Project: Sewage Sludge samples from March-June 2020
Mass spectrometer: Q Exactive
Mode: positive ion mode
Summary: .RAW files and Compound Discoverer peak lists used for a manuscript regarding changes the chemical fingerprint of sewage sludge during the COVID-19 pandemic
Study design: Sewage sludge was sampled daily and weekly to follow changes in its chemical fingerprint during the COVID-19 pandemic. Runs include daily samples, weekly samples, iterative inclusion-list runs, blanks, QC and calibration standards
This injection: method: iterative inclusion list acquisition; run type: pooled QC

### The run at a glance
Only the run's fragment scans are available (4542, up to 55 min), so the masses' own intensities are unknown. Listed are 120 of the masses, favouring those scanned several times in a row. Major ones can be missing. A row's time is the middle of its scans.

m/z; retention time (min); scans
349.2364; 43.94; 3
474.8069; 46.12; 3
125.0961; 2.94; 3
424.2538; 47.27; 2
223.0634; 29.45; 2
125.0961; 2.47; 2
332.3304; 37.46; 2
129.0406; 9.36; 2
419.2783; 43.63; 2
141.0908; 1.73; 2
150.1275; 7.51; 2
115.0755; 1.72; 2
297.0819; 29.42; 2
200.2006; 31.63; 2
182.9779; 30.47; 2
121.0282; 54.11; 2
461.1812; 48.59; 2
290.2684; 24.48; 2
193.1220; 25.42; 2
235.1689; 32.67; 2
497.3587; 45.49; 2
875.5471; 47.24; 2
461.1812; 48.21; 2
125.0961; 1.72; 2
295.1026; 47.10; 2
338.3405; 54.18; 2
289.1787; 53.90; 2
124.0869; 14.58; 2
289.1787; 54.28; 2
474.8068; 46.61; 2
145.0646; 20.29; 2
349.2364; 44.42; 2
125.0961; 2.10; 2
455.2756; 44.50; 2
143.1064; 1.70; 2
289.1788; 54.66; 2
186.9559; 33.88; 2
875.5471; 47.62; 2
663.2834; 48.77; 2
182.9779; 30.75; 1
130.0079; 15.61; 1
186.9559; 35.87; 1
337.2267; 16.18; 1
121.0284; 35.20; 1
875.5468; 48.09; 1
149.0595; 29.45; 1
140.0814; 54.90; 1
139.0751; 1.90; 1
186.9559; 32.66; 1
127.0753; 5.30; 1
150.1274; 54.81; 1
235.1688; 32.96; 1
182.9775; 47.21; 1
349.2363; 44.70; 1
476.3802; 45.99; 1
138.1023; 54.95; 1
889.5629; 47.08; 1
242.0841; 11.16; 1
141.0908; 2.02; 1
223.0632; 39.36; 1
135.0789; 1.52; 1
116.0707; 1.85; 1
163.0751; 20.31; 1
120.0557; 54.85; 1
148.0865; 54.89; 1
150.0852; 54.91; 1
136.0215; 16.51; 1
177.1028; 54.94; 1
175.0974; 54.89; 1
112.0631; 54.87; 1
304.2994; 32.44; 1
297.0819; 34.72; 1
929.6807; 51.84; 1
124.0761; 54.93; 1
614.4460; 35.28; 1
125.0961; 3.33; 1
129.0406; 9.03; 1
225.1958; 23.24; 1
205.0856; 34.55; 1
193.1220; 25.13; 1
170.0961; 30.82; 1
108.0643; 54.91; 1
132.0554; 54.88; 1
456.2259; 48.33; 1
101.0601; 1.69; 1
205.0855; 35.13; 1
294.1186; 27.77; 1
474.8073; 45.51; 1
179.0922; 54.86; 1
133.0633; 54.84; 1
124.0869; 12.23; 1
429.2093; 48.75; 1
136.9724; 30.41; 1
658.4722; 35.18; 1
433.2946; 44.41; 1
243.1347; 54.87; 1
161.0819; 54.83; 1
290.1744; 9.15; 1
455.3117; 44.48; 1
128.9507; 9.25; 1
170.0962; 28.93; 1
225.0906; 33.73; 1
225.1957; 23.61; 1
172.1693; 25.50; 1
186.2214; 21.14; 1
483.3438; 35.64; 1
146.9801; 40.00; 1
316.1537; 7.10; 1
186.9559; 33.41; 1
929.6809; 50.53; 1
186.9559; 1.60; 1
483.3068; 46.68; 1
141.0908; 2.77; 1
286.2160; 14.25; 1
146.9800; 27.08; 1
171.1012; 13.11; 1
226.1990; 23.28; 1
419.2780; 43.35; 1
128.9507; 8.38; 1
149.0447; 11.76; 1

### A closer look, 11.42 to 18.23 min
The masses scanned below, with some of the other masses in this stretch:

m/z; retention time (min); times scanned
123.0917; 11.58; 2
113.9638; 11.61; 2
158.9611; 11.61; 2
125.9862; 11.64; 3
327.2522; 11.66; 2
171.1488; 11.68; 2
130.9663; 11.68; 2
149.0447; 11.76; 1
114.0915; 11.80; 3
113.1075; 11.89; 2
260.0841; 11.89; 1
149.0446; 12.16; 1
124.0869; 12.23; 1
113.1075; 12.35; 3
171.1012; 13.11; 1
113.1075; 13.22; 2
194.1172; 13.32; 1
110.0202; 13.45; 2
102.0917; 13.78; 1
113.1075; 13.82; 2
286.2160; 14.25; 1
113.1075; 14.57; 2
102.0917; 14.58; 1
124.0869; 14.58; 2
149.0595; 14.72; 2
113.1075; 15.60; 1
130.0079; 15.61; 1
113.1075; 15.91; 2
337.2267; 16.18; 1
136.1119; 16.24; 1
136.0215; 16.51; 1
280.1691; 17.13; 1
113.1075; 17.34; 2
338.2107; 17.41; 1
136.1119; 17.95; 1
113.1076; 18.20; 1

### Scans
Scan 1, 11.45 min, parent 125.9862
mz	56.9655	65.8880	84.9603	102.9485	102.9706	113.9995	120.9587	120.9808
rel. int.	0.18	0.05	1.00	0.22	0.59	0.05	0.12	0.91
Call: Reads as inorganic or metal-containing ion. (p = 0.80)

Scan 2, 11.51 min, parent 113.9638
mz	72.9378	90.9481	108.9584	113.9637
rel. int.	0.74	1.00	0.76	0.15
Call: Reads as iron adduct ion (FeC2H4NO+). (p = 0.97)

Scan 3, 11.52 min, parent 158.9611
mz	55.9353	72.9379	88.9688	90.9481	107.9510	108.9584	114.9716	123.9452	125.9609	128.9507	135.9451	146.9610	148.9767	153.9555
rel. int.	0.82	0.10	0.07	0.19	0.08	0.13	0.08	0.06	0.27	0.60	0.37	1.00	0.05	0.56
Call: Reads as inorganic or metal-containing ion. (p = 0.80)

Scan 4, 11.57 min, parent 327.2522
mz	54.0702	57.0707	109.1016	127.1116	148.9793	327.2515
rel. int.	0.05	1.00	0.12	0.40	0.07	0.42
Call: Ion formula probably C19H35O4+.
Peaks: 57.0707 C4H9+; 109.1016 C8H13+; 127.1116 C8H15O+; 327.2515 C19H35O4+ (precursor)

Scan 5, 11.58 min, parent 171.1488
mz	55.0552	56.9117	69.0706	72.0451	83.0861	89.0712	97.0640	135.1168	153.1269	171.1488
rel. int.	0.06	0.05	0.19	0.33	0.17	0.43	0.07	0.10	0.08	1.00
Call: [M+H]+ of C9H18N2O; best candidate, uncertain: 3-Cyclohexyl-1,1-dimethylurea, CN(C)C(=O)NC1CCCCC1. (p = 0.60).
Peaks: 55.0552 C4H7+; 69.0706 C5H9+; 72.0451 C3H6NO+; 83.0861 C6H11+; 89.0712 C3H9N2O+; 171.1488 C9H19N2O+ (precursor)
Chance of each structure for C9H18N2O [M+H]+: 3-Cyclohexyl-1,1-dimethylurea, CN(C)C(=O)NC1CCCCC1: 0.60; none of these: 0.40

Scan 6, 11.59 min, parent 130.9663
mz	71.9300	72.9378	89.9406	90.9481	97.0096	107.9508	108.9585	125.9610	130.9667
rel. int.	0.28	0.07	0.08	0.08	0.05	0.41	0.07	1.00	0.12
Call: Reads as inorganic or metal-containing ion. (p = 0.80)

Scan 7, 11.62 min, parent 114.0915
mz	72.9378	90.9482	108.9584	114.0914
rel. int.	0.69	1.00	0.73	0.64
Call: Ion formula probably C6H12NO+. Much of the strong signal is not assigned to this ion.

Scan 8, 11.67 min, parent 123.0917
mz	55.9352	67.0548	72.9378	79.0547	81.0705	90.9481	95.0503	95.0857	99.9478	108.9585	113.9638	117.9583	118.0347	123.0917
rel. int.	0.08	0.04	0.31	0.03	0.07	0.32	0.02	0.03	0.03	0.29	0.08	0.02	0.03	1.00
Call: Ion formula probably C7H11N2+. This spectrum alone may not be enough to confirm it.

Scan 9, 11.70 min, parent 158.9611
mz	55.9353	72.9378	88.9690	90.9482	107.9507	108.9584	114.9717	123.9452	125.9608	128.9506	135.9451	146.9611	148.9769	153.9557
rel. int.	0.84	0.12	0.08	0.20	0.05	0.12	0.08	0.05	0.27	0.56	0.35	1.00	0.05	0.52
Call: Reads as inorganic or metal-containing ion. (p = 0.80)

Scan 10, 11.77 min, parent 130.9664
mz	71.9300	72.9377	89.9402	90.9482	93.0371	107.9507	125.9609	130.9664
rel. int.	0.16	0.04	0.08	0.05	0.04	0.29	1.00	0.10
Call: Reads as inorganic or metal-containing ion. (p = 0.80)

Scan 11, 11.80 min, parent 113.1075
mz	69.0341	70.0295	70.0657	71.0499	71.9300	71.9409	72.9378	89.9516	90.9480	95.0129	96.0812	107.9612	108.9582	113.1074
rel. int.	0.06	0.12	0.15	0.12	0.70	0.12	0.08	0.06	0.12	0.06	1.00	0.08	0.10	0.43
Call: C6H13N2+; most likely C6H12N2 as [M+H]+. No structure assigned.

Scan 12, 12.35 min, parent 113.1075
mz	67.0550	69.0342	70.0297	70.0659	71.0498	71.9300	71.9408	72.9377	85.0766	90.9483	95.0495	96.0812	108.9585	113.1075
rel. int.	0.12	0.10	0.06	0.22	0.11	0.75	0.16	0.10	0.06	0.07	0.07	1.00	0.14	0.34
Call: C6H13N2+; most likely C6H12N2 as [M+H]+. No structure assigned. (p = 0.71).
Peaks: 67.0550 C5H7+; 70.0659 C4H8N+; 85.0766 C4H9N2+; 96.0812 C6H10N+; 113.1075 C6H13N2+ (precursor)

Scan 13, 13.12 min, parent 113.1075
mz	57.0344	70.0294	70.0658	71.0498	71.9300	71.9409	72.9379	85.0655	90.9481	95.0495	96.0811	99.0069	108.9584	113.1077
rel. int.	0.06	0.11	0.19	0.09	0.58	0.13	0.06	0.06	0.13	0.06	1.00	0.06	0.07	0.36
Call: C6H13N2+; most likely C6H12N2 as [M+H]+. No structure assigned. (p = 0.71).
Peaks: 70.0658 C4H8N+; 96.0811 C6H10N+; 113.1077 C6H13N2+ (precursor)

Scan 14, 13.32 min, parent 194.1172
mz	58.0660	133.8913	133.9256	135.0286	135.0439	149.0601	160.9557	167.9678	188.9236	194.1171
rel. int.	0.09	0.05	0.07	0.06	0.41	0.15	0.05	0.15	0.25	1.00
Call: Ion formula C11H16NO2+; adduct and structure open. (p = 0.99).
Peaks: 58.0660 C3H8N+; 135.0439 C8H7O2+; 149.0601 C9H9O2+; 194.1171 C11H16NO2+ (precursor)
Chance of each structure for C11H15NO2 [M+H]+: 3,4-Methylenedioxy-N-methylamphetamine (MDMA), CNC(C)Cc1ccc2c(c1)OCO2: 0.42; 1,3-Benzodioxolylbutanamine, CCC(N)Cc1ccc2c(c1)OCO2: 0.07; Lobivine, CN(C)CCc1ccc2c(c1)OCO2: 0.06; 3,4-Methylenedioxyphentermine, CC(C)(N)Cc1ccc2c(c1)OCO2: 0.04; none of these: 0.41

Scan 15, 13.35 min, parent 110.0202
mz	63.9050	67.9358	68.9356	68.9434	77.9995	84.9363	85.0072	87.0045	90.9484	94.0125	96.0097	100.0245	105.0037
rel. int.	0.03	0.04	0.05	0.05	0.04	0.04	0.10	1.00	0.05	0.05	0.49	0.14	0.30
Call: Reads as inorganic or metal-containing ion. (p = 0.92)

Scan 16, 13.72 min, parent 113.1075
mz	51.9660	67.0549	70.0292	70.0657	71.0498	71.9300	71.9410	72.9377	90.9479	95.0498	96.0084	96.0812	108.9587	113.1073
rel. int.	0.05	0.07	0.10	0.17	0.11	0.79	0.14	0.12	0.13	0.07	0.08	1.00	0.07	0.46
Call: C6H13N2+; most likely C6H12N2 as [M+H]+. No structure assigned.

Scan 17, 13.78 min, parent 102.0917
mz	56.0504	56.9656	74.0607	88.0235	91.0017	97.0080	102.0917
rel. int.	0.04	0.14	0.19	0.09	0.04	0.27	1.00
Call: Ion formula C5H12NO+; adduct and structure open.

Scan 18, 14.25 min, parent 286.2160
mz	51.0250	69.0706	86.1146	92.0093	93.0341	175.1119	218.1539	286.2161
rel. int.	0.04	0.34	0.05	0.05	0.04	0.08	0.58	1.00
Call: [M+H]+ of C19H27NO; probably Pentazocine, CC(C)=CCN1CCC2(C)c3cc(O)ccc3CC1C2C or a near isomer. (p = 0.77).
Peaks: 69.0706 C5H9+; 93.0341 C6H5O+; 175.1119 C12H15O+; 218.1539 C14H20NO+; 286.2161 C19H28NO+ (precursor)
Chance of each structure for C19H27NO [M+H]+: Pentazocine, CC(C)=CCN1CCC2(C)c3cc(O)ccc3CC1C2C: 0.22; CC(C)=CCN1C2CCCC(c3cccc(O)c3)(C2)C1C: 0.06; none of these: 0.72

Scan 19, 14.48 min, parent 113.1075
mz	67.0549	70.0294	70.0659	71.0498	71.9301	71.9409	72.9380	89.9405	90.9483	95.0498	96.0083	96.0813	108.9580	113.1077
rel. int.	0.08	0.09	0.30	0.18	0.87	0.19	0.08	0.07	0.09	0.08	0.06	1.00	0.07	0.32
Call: C6H13N2+; most likely C6H12N2 as [M+H]+. No structure assigned. (p = 0.71).
Peaks: 67.0549 C5H7+; 70.0659 C4H8N+; 96.0813 C6H10N+; 113.1077 C6H13N2+ (precursor)

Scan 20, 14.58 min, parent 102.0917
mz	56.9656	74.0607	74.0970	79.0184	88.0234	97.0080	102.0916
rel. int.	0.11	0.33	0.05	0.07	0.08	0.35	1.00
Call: Ion formula C5H12NO+; adduct and structure open.

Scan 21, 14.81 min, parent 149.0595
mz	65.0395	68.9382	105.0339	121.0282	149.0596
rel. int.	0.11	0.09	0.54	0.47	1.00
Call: C9H9O2+; most likely C9H8O2 as [M+H]+. No structure assigned. (p = 0.94).
Peaks: 65.0395 C5H5+; 105.0339 C7H5O+; 121.0282 C7H5O2+; 149.0596 C9H9O2+ (precursor)

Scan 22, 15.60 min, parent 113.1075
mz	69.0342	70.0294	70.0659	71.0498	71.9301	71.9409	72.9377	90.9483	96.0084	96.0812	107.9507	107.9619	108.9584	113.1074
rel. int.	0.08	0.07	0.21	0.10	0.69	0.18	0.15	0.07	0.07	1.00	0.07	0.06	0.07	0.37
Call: C6H13N2+; most likely C6H12N2 as [M+H]+. No structure assigned. (p = 0.70).
Peaks: 70.0659 C4H8N+; 96.0812 C6H10N+; 113.1074 C6H13N2+ (precursor)

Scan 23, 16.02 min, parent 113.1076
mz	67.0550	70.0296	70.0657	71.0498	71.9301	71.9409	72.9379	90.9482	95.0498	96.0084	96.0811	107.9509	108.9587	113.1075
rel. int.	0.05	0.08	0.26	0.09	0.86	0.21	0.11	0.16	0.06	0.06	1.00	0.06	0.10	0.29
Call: C6H13N2+; most likely C6H12N2 as [M+H]+. No structure assigned.

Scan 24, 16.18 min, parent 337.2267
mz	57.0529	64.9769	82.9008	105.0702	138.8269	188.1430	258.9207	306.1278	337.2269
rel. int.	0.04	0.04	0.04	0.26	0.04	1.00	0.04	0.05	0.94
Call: Ion formula C22H29N2O+; adduct and structure open. (p = 1.00).
Peaks: 105.0702 C8H9+; 188.1430 C13H18N+; 337.2269 C22H29N2O+ (precursor)

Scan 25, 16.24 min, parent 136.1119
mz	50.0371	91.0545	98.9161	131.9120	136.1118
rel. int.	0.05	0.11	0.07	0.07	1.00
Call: Ion formula C9H14N+; adduct and structure open.

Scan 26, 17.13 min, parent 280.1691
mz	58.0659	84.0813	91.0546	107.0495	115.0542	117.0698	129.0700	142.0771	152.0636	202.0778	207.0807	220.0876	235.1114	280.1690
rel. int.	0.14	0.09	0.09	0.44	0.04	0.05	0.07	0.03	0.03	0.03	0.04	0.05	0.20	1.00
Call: [M+H]+ of C19H21NO, probably Doxepin, CN(C)CCC=C1c2ccccc2COc2ccccc21. (p = 0.89).
Peaks: 58.0659 C3H8N+ dimethyliminium; 84.0813 C5H10N+; 91.0546 C7H7+ benzyl/tropylium; 107.0495 C7H7O+; 115.0542 C9H7+; 117.0698 C9H9+; 129.0700 C10H9+; 207.0807 C15H11O+ (*C=C1c2ccccc2COc2ccccc21); 235.1114 C17H15O+; 280.1690 C19H22NO+ (precursor)
Chance of each structure for C19H21NO [M+H]+: Doxepin, CN(C)CCC=C1c2ccccc2COc2ccccc21: 0.89; none of these: 0.11

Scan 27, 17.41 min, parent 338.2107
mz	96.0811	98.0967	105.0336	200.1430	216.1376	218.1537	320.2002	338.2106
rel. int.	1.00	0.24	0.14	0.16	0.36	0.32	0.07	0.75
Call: Level 2: lobeline | C22H27NO2 | [M+H]+ | CN1C(CC(=O)c2ccccc2)CCCC1CC(O)c1ccccc1.
Peaks: 96.0811 C6H10N+; 98.0967 C6H12N+; 105.0336 C7H5O+ benzoyl; 200.1430 C14H18N+; 218.1537 C14H20NO+; 338.2106 C22H28NO2+ (precursor)

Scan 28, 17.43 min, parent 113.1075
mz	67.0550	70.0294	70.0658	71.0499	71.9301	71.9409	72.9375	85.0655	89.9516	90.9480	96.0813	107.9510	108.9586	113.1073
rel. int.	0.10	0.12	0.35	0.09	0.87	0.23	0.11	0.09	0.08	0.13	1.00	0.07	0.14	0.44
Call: C6H13N2+; most likely C6H12N2 as [M+H]+. No structure assigned.

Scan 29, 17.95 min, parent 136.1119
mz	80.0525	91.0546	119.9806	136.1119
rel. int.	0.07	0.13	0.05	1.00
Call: Ion formula C9H14N+; adduct and structure open. (p = 1.00).
Peaks: 91.0546 C7H7+; 136.1119 C9H14N+ (precursor)

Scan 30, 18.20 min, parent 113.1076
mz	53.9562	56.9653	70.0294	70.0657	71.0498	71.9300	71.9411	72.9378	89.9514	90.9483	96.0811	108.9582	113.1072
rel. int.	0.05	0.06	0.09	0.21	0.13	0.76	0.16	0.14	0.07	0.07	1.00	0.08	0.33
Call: C6H13N2+; most likely C6H12N2 as [M+H]+. No structure assigned. (p = 0.71).
Peaks: 70.0657 C4H8N+; 96.0811 C6H10N+; 113.1072 C6H13N2+ (precursor)

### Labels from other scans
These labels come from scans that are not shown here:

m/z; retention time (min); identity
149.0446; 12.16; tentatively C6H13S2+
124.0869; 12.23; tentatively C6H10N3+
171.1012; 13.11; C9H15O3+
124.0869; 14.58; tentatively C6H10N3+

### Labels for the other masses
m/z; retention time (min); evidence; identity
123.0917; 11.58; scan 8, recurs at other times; tentatively C7H11N2+ (perhaps background, or a peak's tail)
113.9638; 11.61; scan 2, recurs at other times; probably an iron adduct ion (perhaps background, or a peak's tail)
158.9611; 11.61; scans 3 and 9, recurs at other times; probably an inorganic or metal-containing ion (perhaps background, or a peak's tail)
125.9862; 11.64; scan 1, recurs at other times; probably an inorganic or metal-containing ion (perhaps background, or a peak's tail)
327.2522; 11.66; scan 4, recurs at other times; tentatively C19H35O4+ (perhaps background, or a peak's tail)
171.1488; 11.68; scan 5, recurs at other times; tentatively 3-Cyclohexyl-1,1-dimethylurea, C9H18N2O [M+H]+ (perhaps background, or a peak's tail)
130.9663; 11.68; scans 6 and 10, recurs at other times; probably an inorganic or metal-containing ion (perhaps background, or a peak's tail)
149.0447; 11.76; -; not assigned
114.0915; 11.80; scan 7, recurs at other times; tentatively C6H12NO+ (the spectrum may be mixed) (perhaps background, or a peak's tail)
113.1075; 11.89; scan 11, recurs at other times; probably C6H12N2 [M+H]+ (perhaps background, or a peak's tail)
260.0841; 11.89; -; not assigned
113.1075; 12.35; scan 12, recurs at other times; probably C6H12N2 [M+H]+ (perhaps background, or a peak's tail)
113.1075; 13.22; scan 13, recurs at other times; probably C6H12N2 [M+H]+ (perhaps background, or a peak's tail)
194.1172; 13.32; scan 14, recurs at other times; C11H16NO2+ (perhaps background, or a peak's tail)
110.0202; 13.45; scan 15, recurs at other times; probably an inorganic or metal-containing ion (perhaps background, or a peak's tail)
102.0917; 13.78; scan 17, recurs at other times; probably C5H12NO+ (perhaps background, or a peak's tail)
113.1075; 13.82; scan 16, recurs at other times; probably C6H12N2 [M+H]+ (perhaps background, or a peak's tail)
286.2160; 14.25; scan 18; likely Pentazocine or an isomer, C19H27NO [M+H]+
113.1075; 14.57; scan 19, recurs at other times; probably C6H12N2 [M+H]+ (perhaps background, or a peak's tail)
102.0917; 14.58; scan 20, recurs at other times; probably C5H12NO+ (perhaps background, or a peak's tail)
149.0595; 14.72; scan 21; probably C9H8O2 [M+H]+
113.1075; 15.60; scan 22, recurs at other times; probably C6H12N2 [M+H]+ (perhaps background, or a peak's tail)
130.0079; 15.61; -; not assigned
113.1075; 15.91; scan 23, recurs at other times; probably C6H12N2 [M+H]+ (perhaps background, or a peak's tail)
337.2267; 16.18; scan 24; C22H29N2O+
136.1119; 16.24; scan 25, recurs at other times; probably C9H14N+ (perhaps background, or a peak's tail)
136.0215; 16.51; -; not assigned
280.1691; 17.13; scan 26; likely Doxepin, C19H21NO [M+H]+
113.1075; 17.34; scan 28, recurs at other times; probably C6H12N2 [M+H]+ (perhaps background, or a peak's tail)
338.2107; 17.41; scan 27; putatively lobeline, C22H27NO2 [M+H]+
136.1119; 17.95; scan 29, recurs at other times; C9H14N+ (perhaps background, or a peak's tail)
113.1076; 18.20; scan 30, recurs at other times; probably C6H12N2 [M+H]+ (perhaps background, or a peak's tail)